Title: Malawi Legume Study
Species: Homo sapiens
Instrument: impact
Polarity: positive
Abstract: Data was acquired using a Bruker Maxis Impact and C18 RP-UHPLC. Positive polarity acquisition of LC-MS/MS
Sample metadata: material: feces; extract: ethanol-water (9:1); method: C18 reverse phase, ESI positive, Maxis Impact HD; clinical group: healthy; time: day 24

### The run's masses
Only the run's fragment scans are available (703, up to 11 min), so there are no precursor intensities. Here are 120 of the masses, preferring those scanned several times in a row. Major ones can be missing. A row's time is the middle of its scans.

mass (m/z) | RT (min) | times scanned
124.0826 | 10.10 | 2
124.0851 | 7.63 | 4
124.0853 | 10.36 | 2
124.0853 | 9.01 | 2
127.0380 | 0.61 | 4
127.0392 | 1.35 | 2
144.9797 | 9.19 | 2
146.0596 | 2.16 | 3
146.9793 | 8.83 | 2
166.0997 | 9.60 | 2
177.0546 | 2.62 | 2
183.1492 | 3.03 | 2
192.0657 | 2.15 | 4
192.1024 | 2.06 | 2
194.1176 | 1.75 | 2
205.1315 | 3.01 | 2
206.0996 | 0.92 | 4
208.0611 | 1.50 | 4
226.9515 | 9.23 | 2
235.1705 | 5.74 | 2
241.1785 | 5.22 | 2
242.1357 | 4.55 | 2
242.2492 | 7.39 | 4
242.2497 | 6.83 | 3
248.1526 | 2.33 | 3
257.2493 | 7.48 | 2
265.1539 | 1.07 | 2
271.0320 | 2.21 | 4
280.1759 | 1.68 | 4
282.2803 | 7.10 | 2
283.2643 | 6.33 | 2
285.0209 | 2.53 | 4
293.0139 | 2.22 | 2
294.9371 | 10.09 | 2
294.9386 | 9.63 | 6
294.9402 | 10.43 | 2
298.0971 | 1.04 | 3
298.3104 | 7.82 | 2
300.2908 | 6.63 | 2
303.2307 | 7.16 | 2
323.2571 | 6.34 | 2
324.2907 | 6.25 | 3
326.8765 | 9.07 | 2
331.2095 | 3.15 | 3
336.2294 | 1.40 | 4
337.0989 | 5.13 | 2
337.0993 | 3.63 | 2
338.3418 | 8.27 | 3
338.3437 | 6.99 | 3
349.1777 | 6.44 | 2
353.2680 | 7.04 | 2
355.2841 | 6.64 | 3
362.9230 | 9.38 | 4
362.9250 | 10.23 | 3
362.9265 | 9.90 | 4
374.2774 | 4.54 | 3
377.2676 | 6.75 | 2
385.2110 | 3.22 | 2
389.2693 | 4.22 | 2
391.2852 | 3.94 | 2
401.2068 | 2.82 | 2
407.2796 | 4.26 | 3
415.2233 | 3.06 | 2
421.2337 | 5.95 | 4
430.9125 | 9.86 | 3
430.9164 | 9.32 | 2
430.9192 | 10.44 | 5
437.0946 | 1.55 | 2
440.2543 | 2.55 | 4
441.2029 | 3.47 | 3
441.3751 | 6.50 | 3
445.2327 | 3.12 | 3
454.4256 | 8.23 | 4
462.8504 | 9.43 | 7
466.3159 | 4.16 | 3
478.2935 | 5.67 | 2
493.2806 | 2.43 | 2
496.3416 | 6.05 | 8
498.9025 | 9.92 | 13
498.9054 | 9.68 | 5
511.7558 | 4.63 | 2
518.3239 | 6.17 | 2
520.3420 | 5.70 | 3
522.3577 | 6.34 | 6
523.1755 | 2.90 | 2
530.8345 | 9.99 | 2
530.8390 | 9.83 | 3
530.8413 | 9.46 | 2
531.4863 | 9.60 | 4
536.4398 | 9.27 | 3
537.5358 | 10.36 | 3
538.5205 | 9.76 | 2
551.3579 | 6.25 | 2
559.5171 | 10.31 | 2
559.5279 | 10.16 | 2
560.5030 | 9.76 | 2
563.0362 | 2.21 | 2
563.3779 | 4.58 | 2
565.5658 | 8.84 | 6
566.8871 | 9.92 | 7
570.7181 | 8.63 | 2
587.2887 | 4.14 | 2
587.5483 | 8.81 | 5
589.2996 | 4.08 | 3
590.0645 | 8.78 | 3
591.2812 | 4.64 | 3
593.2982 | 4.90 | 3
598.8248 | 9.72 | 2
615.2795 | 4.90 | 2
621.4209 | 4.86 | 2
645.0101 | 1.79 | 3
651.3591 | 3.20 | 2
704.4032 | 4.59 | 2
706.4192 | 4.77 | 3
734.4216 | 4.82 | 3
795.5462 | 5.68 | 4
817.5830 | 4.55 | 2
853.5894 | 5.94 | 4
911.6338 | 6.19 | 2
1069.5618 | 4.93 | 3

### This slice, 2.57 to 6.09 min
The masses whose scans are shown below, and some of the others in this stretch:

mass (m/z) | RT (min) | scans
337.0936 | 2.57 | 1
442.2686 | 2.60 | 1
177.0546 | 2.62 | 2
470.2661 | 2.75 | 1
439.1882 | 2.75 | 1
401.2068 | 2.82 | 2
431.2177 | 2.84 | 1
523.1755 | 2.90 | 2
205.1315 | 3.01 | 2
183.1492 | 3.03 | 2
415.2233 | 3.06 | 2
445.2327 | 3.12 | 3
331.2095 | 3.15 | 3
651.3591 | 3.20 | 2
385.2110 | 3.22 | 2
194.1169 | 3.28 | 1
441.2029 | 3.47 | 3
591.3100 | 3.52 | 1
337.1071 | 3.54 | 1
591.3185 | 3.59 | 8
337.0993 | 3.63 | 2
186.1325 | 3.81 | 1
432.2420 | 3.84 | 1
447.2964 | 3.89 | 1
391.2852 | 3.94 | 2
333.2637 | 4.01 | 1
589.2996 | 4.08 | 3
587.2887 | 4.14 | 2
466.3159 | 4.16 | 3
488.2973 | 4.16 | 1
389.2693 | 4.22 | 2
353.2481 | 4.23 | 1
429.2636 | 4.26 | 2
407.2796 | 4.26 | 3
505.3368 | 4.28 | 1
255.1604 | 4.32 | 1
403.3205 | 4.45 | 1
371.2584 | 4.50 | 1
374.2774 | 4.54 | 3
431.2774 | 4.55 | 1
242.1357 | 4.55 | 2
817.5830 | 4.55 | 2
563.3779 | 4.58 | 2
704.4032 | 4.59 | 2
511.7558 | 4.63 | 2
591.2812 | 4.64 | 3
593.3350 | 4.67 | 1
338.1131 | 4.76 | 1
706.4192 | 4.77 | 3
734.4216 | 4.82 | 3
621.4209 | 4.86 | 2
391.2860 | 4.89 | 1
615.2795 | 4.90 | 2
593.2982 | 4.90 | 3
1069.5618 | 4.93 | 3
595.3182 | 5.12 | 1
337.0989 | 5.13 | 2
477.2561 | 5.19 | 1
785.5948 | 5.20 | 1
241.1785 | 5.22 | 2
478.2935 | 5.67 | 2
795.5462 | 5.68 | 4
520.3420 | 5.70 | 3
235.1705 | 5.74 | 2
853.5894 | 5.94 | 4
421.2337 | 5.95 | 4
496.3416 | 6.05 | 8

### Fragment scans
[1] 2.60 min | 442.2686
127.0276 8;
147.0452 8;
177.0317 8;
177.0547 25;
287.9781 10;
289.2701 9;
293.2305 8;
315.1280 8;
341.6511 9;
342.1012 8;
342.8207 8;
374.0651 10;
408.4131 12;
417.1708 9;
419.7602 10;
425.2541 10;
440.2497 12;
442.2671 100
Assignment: Ion formula probably C25H36N3O4+. A better scan would help confirm this.

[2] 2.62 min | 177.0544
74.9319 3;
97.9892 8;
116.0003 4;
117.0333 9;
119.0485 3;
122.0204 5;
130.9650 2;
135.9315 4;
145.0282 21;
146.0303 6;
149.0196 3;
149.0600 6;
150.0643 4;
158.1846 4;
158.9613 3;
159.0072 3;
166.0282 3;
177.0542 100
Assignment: Likely formula C10H8O3 ([M+H]+, ion C10H9O3+).

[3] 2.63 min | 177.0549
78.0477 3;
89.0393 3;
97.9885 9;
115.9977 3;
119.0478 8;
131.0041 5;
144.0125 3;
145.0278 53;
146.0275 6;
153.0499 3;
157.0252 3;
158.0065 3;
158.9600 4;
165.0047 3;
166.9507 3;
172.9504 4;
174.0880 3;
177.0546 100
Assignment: Likely formula C10H8O3 ([M+H]+, ion C10H9O3+).
Peak formulas, by exact mass: 89.0393: C7H5+ loss of C3H4O3; 145.0278: C9H5O2+ loss of CH4O; 177.0546: C10H9O3+ (precursor)

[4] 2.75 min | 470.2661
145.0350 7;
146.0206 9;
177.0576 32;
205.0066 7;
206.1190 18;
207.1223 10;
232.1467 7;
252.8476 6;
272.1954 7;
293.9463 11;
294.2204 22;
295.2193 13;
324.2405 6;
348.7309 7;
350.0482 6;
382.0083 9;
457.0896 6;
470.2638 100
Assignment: Ion formula probably C26H36N3O5+.

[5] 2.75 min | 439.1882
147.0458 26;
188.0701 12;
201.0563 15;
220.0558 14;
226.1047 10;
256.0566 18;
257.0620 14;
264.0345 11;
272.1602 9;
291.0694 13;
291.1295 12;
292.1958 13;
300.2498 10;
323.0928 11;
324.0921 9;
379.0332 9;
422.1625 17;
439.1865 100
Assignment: Ion formula probably C24H27N2O6+. A better scan would help confirm this.

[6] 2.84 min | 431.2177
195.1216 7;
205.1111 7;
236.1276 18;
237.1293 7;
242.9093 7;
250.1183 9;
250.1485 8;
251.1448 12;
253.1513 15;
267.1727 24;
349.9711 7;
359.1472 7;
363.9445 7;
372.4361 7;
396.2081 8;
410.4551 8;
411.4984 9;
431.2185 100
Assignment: Ion formula probably C23H31N2O6+.
Peak formulas, by exact mass: 195.1216: C8H19O5+; 236.1276: C13H18NO3+ loss of C10H13NO3; 251.1448: C18H19O+ loss of C5H12N2O5; 267.1727: C19H23O+ loss of C4H8N2O5; 359.1472: C20H23O6+ loss of C3H8N2; 431.2185: C23H31N2O6+ (precursor)

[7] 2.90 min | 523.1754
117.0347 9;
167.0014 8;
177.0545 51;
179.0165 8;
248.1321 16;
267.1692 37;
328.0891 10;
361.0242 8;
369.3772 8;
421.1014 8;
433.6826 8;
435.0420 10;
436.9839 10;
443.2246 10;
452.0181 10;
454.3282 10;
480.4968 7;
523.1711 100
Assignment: Likely formula C24H30N2O9S ([M+H]+, ion C24H31N2O9S+). A better scan would help confirm this.
Candidates for C24H30N2O9S [M+H]+, with the chance of each: COc1cc(CCC(=O)NCCCCNC(=O)C=Cc2ccc(OS(=O)(=O)O)c(OC)c2)ccc1O (in silico) 0.17; something else 0.83
Peak formulas, by exact mass: 117.0347: C8H5O+; 167.0014: C4H7O5S+; 177.0545: C10H9O3+; 179.0165: C9H7O2S+; 248.1321: C11H22NO3S+; 267.1692: C14H23N2O3+; 523.1711: C24H31N2O9S+ (precursor)

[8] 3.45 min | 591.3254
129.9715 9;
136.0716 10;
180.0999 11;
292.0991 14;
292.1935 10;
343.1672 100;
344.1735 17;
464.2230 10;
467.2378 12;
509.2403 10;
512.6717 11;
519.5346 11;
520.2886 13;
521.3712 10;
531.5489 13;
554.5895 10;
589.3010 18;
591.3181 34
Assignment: Formula: undetermined. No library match.

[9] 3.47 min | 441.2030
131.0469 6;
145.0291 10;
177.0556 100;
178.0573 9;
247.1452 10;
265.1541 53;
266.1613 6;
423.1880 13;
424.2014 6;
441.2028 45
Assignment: Tentatively Diferuloyl putrescine, COc1cc(C=CC(=O)NCCCCNC(=O)C=Cc2ccc(O)c(OC)c2)ccc1O (C24H28N2O6, [M+H]+).
Candidates for C24H28N2O6 [M+H]+, with the chance of each: Diferuloyl putrescine, COc1cc(C=CC(=O)NCCCCNC(=O)C=Cc2ccc(O)c(OC)c2)ccc1O 0.50; COc1cc(C=CC(=O)NCCC(O)CCNC(=O)C=Cc2ccc(O)cc2)ccc1O 0.04; COc1cc(C=CC(=O)N(CCCCN)C(=O)C=Cc2ccc(O)c(OC)c2)ccc1O 0.03; something else 0.43
Peak formulas, by exact mass: 145.0291: C9H5O2+; 177.0556: C10H9O3+; 247.1452: C14H19N2O2+ loss of C10H10O4; 265.1541: C14H21N2O3+ loss of C10H8O3; 441.2028: C24H29N2O6+ (precursor)

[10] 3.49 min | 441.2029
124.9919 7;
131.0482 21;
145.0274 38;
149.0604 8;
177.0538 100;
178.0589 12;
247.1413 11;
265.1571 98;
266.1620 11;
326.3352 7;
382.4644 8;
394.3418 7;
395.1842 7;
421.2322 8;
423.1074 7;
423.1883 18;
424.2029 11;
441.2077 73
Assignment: Candidate ion formulas, none certain: C24H29N2O6+ 0.29. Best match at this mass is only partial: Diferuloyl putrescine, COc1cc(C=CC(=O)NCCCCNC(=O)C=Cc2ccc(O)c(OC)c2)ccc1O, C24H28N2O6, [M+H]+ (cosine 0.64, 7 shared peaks).

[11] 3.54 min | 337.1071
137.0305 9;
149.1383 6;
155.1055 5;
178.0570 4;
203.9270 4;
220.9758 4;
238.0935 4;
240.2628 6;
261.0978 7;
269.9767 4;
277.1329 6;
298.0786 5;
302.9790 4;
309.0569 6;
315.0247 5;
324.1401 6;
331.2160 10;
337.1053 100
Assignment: Composition C18H18NaO5+; not identified further. This ion alone may not settle the call.

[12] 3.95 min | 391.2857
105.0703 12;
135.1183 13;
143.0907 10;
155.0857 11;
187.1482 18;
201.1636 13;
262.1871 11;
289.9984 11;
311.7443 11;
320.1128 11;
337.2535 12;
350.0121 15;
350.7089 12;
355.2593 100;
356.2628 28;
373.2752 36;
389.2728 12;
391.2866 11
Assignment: Composition C24H39O4+; not identified further.

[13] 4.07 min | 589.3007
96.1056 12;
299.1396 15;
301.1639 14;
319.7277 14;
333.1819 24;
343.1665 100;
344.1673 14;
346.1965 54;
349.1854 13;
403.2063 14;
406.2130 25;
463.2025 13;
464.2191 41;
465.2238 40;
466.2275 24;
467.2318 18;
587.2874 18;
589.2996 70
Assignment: Ion formula probably C33H41N4O6+.
Candidates for C33H40N4O6 [M+H]+, with the chance of each: C=CC1=C(C)C(CC2=NC(=Cc3[nH]c(CC4NC(=O)C(C)=C4CC)c(C)c3CCC(=O)O)C(CCC(=O)O)=C2C)NC1=O 0.44; something else 0.56
Peak formulas, by exact mass: 299.1396: C17H19N2O3+; 333.1819: C18H25N2O4+; 343.1665: C19H23N2O4+; 346.1965: C15H28N3O6+; 349.1854: C17H25N4O4+; 403.2063: C30H27O+; 406.2130: C24H28N3O3+ loss of C9H13NO3; 463.2025: C30H27N2O3+; 465.2238: C28H33O6+ loss of C5H8N4; 589.2996: C33H41N4O6+ (precursor)

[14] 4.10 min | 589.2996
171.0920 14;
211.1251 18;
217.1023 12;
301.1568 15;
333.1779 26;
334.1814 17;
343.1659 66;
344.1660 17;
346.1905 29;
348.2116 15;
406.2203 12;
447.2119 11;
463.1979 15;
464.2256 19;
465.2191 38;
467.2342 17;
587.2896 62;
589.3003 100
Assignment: Tentatively C=CC1=C(C)C(CC2=NC(=Cc3[nH]c(CC4NC(=O)C(C)=C4CC)c(C)c3CCC(=O)O)C(CCC(=O)O)=C2C)NC1=O (C33H40N4O6, [M+H]+). A better scan would help confirm this.
Candidates for C33H40N4O6 [M+H]+, with the chance of each: C=CC1=C(C)C(CC2=NC(=Cc3[nH]c(CC4NC(=O)C(C)=C4CC)c(C)c3CCC(=O)O)C(CCC(=O)O)=C2C)NC1=O 0.61; something else 0.39
Peak formulas, by exact mass: 171.0920: C11H11N2+; 217.1023: C17H13+; 333.1779: C13H25N4O6+; 334.1814: C22H24NO2+; 343.1659: C19H23N2O4+; 344.1660: C23H22NO2+; 346.1905: C22H24N3O+; 348.2116: C15H30N3O6+; 406.2203: C22H32NO6+ loss of C11H9N3; 463.1979: C25H27N4O5+ loss of C8H14O; 464.2256: C31H30NO3+; 465.2191: C30H29N2O3+; 467.2342: C30H31N2O3+ loss of C3H10N2O3; 589.3003: C33H41N4O6+ (precursor)

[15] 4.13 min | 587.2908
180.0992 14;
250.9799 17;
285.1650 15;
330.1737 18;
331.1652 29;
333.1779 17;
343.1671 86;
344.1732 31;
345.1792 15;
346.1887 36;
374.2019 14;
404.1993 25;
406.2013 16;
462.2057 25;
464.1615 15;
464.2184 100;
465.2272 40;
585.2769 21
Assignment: Likely formula C33H38N4O6 ([M+H]+, ion C33H39N4O6+). Likely class: Tetrapyrroles and derivatives. A better scan would help confirm this.
Candidates for C33H38N4O6 [M+H]+, with the chance of each: C=CC1=C(C)C(Cc2[nH]c(C=c3[nH]c(=CC4=NC(=O)C(C)C4=CC)c(C)c3CCC(=O)O)c(CCC(=O)O)c2C)NC1=O 0.38; something else 0.62
Peak formulas, by exact mass: 285.1650: C22H21+; 331.1652: C18H23N2O4+; 333.1779: C13H25N4O6+; 406.2013: C25H28NO4+ loss of C8H11N3O2; 464.2184: C26H30N3O5+ loss of C7H9NO

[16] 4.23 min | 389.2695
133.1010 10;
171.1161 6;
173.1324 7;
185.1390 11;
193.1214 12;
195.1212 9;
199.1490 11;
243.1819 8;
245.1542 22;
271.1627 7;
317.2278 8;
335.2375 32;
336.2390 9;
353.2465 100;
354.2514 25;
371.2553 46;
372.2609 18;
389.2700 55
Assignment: Composition C24H37O4+; not identified further.
Candidates, with the chance of each: 3,12-Diketocholanic acid, CC(CCC(=O)O)C1CCC2C3CCC4CC(=O)CCC4(C)C3CC(=O)C12C as [M+H]+ 0.21; 3,7-Diketocholanic acid, CC(CCC(=O)O)C1CCC2C3C(=O)CC4CC(=O)CCC4(C)C3CCC12C as [M+H]+ 0.08; 7-Ketodeoxycholic acid, CC(CCC(=O)O)C1CCC2C3C(=O)CC4CC(O)CCC4(C)C3CC(O)C12C as [M+H-H2O]+ 0.04; something else 0.67
Peak formulas, by exact mass: 133.1010: C10H13+; 171.1161: C13H15+; 173.1324: C13H17+; 193.1214: C12H17O2+ loss of C12H20O2; 199.1490: C15H19+ loss of C9H18O4; 245.1542: C16H21O2+ loss of C8H16O2; 317.2278: C24H29+; 335.2375: C24H31O+ loss of 3 H2O; 353.2465: C24H33O2+ loss of 2 H2O; 371.2553: C24H35O3+ loss of H2O; 389.2700: C24H37O4+ (precursor)

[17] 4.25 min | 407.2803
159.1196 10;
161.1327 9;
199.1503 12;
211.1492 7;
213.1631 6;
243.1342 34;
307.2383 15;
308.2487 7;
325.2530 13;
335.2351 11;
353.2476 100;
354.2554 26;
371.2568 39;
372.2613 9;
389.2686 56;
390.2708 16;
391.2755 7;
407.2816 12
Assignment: Composition C24H39O5+; not identified further.
Peak formulas, by exact mass: 161.1327: C12H17+; 211.1492: C16H19+; 213.1631: C16H21+ loss of C8H18O5; 325.2530: C23H33O+; 335.2351: C24H31O+; 353.2476: C24H33O2+ loss of 3 H2O; 371.2568: C24H35O3+ loss of 2 H2O; 389.2686: C24H37O4+ loss of H2O; 407.2816: C24H39O5+ (precursor)

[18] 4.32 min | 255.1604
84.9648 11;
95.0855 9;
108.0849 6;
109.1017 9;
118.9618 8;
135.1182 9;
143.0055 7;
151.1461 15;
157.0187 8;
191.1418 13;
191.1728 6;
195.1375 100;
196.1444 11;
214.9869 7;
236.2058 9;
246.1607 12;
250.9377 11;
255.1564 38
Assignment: Ion formula probably C14H23O4+. A better scan would help confirm this.
Peak formulas, by exact mass: 95.0855: C7H11+ loss of C7H12O4; 109.1017: C8H13+ loss of C6H10O4; 135.1182: C10H15+ loss of C4H8O4; 191.1418: C13H19O+ loss of CH2O2 + H2O; 195.1375: C12H19O2+ loss of C2H4O2; 255.1564: C14H23O4+ (precursor)

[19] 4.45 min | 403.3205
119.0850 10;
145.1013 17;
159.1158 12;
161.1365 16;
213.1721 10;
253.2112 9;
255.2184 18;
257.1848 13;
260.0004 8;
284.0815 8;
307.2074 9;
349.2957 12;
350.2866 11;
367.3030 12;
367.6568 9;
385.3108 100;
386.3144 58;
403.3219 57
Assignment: Composition C26H43O3+; not identified further.

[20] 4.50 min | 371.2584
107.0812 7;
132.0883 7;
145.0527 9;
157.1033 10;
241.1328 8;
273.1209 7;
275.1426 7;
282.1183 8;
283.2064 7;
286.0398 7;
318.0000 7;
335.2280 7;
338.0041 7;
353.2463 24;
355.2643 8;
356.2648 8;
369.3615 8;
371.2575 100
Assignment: Ion formula probably C24H35O3+.

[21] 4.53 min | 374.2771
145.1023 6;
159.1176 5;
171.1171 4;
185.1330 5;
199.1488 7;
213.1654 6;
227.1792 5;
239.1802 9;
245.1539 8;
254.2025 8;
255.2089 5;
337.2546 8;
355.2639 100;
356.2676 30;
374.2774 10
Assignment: Fragments with one fitting formula: 159.1176 C12H15+, 145.1023 C11H13+. Formula: undetermined. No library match.

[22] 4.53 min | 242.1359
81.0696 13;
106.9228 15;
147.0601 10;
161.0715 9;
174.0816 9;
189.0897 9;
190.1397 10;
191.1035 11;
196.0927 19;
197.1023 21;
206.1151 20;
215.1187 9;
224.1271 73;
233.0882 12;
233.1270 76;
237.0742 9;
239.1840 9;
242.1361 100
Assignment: Neutral losses: 2 H2O to 206.1151, C2H6O to 196.0927. Formula: undetermined. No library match.

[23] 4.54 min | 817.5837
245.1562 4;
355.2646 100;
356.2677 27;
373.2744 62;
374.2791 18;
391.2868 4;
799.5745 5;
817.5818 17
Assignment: Composition C48H81O10+; not identified further.
Peak formulas, by exact mass: 355.2646: C24H35O2+; 373.2744: C24H37O3+; 391.2868: C24H39O4+; 799.5745: C48H79O9+ loss of H2O; 817.5818: C48H81O10+ (precursor)

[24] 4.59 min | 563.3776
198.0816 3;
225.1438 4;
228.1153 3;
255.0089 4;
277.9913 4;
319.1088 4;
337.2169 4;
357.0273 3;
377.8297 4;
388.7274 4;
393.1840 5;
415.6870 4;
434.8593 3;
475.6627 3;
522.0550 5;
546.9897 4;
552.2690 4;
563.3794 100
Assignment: Ion formula probably C27H56NaO10+. This ion alone may not settle the call.

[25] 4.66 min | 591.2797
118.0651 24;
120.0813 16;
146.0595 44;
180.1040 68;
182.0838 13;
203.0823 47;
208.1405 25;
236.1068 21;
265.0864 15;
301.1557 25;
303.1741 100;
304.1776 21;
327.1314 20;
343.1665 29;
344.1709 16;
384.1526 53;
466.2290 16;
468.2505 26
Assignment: Fragments with one fitting formula: 120.0813 C8H10N+, 118.0651 C8H8N+. Commonly read as 120.0813 (phenylalanine immonium), though other structures fit. Formula: undetermined. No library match.

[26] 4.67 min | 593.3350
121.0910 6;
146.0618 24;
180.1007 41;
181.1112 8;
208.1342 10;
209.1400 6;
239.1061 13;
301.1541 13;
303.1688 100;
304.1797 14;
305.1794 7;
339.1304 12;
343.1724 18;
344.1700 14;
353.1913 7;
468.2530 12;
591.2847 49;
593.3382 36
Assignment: Likely formula C33H44N4O6 ([M+H]+, ion C33H45N4O6+).
Candidates for C33H44N4O6 [M+H]+, with the chance of each: Urobilinogen, CCC1=C(C)C(Cc2[nH]c(Cc3[nH]c(CC4NC(=O)C(C)=C4CC)c(C)c3CCC(=O)O)c(CCC(=O)O)c2C)NC1=O 0.49; CCC1=C(C)C(Cc2[nH]c(Cc3[nH]c(CC4NC(=O)C(CC)=C4C)c(C)c3CCC(=O)O)c(CCC(=O)O)c2C)NC1=O 0.03; something else 0.48
Peak formulas, by exact mass: 208.1342: C12H18NO2+; 239.1061: C16H15O2+; 301.1541: C17H21N2O3+; 304.1797: C20H22N3+; 339.1304: C14H19N4O6+; 353.1913: C26H25O+; 593.3382: C33H45N4O6+ (precursor)

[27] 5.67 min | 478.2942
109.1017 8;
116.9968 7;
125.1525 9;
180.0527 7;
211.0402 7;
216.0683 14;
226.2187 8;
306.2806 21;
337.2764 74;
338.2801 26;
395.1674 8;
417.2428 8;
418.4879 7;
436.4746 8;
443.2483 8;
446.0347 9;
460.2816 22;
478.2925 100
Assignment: lysophosphatidylethanolamine; LPE 18:2; C23H44NO7P; [M+H]+.
Peak formulas, by exact mass: 109.1017: C8H13+; 306.2806: C20H36NO+ loss of C3H9O6P; 337.2764: C21H37O3+ loss of C2H8NO4P; 417.2428: C21H38O6P+ loss of C2H7NO; 460.2816: C23H43NO6P+ loss of H2O; 478.2925: C23H45NO7P+ (precursor)

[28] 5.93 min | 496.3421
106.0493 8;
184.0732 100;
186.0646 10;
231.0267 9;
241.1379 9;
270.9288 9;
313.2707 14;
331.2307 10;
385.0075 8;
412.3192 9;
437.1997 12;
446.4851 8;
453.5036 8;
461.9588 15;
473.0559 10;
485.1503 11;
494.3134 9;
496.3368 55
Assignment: Composition C24H51NO7P+; not identified further. Likely class: Glycerophospholipids.
Peak formulas, by exact mass: 106.0493: C3H8NO3+; 184.0732: C5H15NO4P+; 412.3192: C20H47NO5P+ loss of C4H4O2; 496.3368: C24H51NO7P+ (precursor)

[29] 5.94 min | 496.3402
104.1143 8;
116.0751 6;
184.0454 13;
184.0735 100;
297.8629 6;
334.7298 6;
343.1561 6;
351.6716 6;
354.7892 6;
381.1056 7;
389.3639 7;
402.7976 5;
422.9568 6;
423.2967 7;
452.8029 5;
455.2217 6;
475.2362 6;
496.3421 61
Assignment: Composition C24H51NO7P+; not identified further.
Peak formulas, by exact mass: 184.0735: C5H15NO4P+; 389.3639: C23H49O4+ loss of CH2NO3P; 496.3421: C24H51NO7P+ (precursor)

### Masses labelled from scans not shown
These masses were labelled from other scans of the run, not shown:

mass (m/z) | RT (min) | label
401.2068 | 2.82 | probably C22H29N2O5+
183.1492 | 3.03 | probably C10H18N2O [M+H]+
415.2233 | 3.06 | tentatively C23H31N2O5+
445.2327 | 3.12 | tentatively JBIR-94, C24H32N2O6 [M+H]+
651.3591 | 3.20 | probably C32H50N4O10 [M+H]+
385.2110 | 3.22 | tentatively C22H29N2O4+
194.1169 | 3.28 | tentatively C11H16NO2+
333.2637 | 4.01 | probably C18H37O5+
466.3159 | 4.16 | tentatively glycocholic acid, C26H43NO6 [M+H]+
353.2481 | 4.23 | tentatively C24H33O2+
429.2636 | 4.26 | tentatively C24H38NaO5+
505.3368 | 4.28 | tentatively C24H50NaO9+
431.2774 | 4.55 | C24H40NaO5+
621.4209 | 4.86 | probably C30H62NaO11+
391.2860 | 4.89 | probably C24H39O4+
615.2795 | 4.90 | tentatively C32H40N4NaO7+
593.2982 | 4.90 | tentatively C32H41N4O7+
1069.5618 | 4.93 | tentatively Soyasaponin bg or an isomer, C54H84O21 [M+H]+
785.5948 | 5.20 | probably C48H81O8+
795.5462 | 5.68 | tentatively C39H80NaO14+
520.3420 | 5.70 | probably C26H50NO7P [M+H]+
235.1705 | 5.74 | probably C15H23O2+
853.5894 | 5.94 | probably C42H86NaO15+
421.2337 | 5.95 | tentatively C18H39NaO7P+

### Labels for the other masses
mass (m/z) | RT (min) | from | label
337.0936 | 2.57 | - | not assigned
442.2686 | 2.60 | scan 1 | tentatively C25H36N3O4+
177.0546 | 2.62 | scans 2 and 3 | probably C10H8O3 [M+H]+
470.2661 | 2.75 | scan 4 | tentatively C26H36N3O5+
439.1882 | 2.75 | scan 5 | tentatively C24H27N2O6+
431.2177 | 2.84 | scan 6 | tentatively C23H31N2O6+
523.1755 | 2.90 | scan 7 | probably C24H30N2O9S [M+H]+
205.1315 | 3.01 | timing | probably [M+Na]+ of the molecule that gives 183.1492 (C10H18N2O)
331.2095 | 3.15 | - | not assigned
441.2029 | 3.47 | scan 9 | tentatively Diferuloyl putrescine, C24H28N2O6 [M+H]+
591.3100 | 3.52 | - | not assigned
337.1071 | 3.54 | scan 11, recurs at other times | probably C18H18NaO5+ (perhaps background, or a peak's tail)
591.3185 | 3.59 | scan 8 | not assigned
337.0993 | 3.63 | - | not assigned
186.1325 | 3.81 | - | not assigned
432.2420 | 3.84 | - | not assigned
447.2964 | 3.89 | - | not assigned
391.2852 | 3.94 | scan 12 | probably C24H39O4+
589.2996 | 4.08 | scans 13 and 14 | tentatively C=CC1=C(C)C(CC2=NC(=Cc3[nH]c(CC4NC(=O)C(C)=C4CC)c(C)c3CCC(=O)O)C(CCC(=O)O)=C2C)NC1=O, C33H40N4O6 [M+H]+
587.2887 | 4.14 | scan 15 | probably C33H38N4O6 [M+H]+
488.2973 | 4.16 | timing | probably [M+Na]+ of the molecule that gives 466.3159 (tentatively glycocholic acid)
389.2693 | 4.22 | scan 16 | C24H37O4+
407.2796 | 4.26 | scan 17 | C24H39O5+
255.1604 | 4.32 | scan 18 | tentatively C14H23O4+
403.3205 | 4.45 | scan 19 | probably C26H43O3+
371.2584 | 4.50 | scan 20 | tentatively C24H35O3+
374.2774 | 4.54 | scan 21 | not assigned
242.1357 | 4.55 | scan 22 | not assigned
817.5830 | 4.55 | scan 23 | C48H81O10+
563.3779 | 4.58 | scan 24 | tentatively C27H56NaO10+
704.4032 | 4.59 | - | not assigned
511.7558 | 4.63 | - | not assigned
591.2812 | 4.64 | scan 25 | not assigned
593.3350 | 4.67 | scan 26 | probably C33H44N4O6 [M+H]+
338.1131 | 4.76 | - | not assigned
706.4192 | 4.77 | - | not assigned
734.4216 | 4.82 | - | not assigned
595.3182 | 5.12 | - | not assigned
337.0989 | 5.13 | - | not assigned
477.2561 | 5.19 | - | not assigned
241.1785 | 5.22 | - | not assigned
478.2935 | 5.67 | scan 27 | LPE 18:2, C23H44NO7P [M+H]+
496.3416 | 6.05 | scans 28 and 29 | C24H51NO7P+

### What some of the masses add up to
- At 3.03 min, 2 masses probably come from one molecule, C10H18N2O: 183.1492 [M+H]+ and 205.1315 [M+Na]+.
- At 4.16 min, 2 masses probably come from one molecule, tentatively glycocholic acid (C26H43NO6): 466.3159 [M+H]+ and 488.2973 [M+Na]+.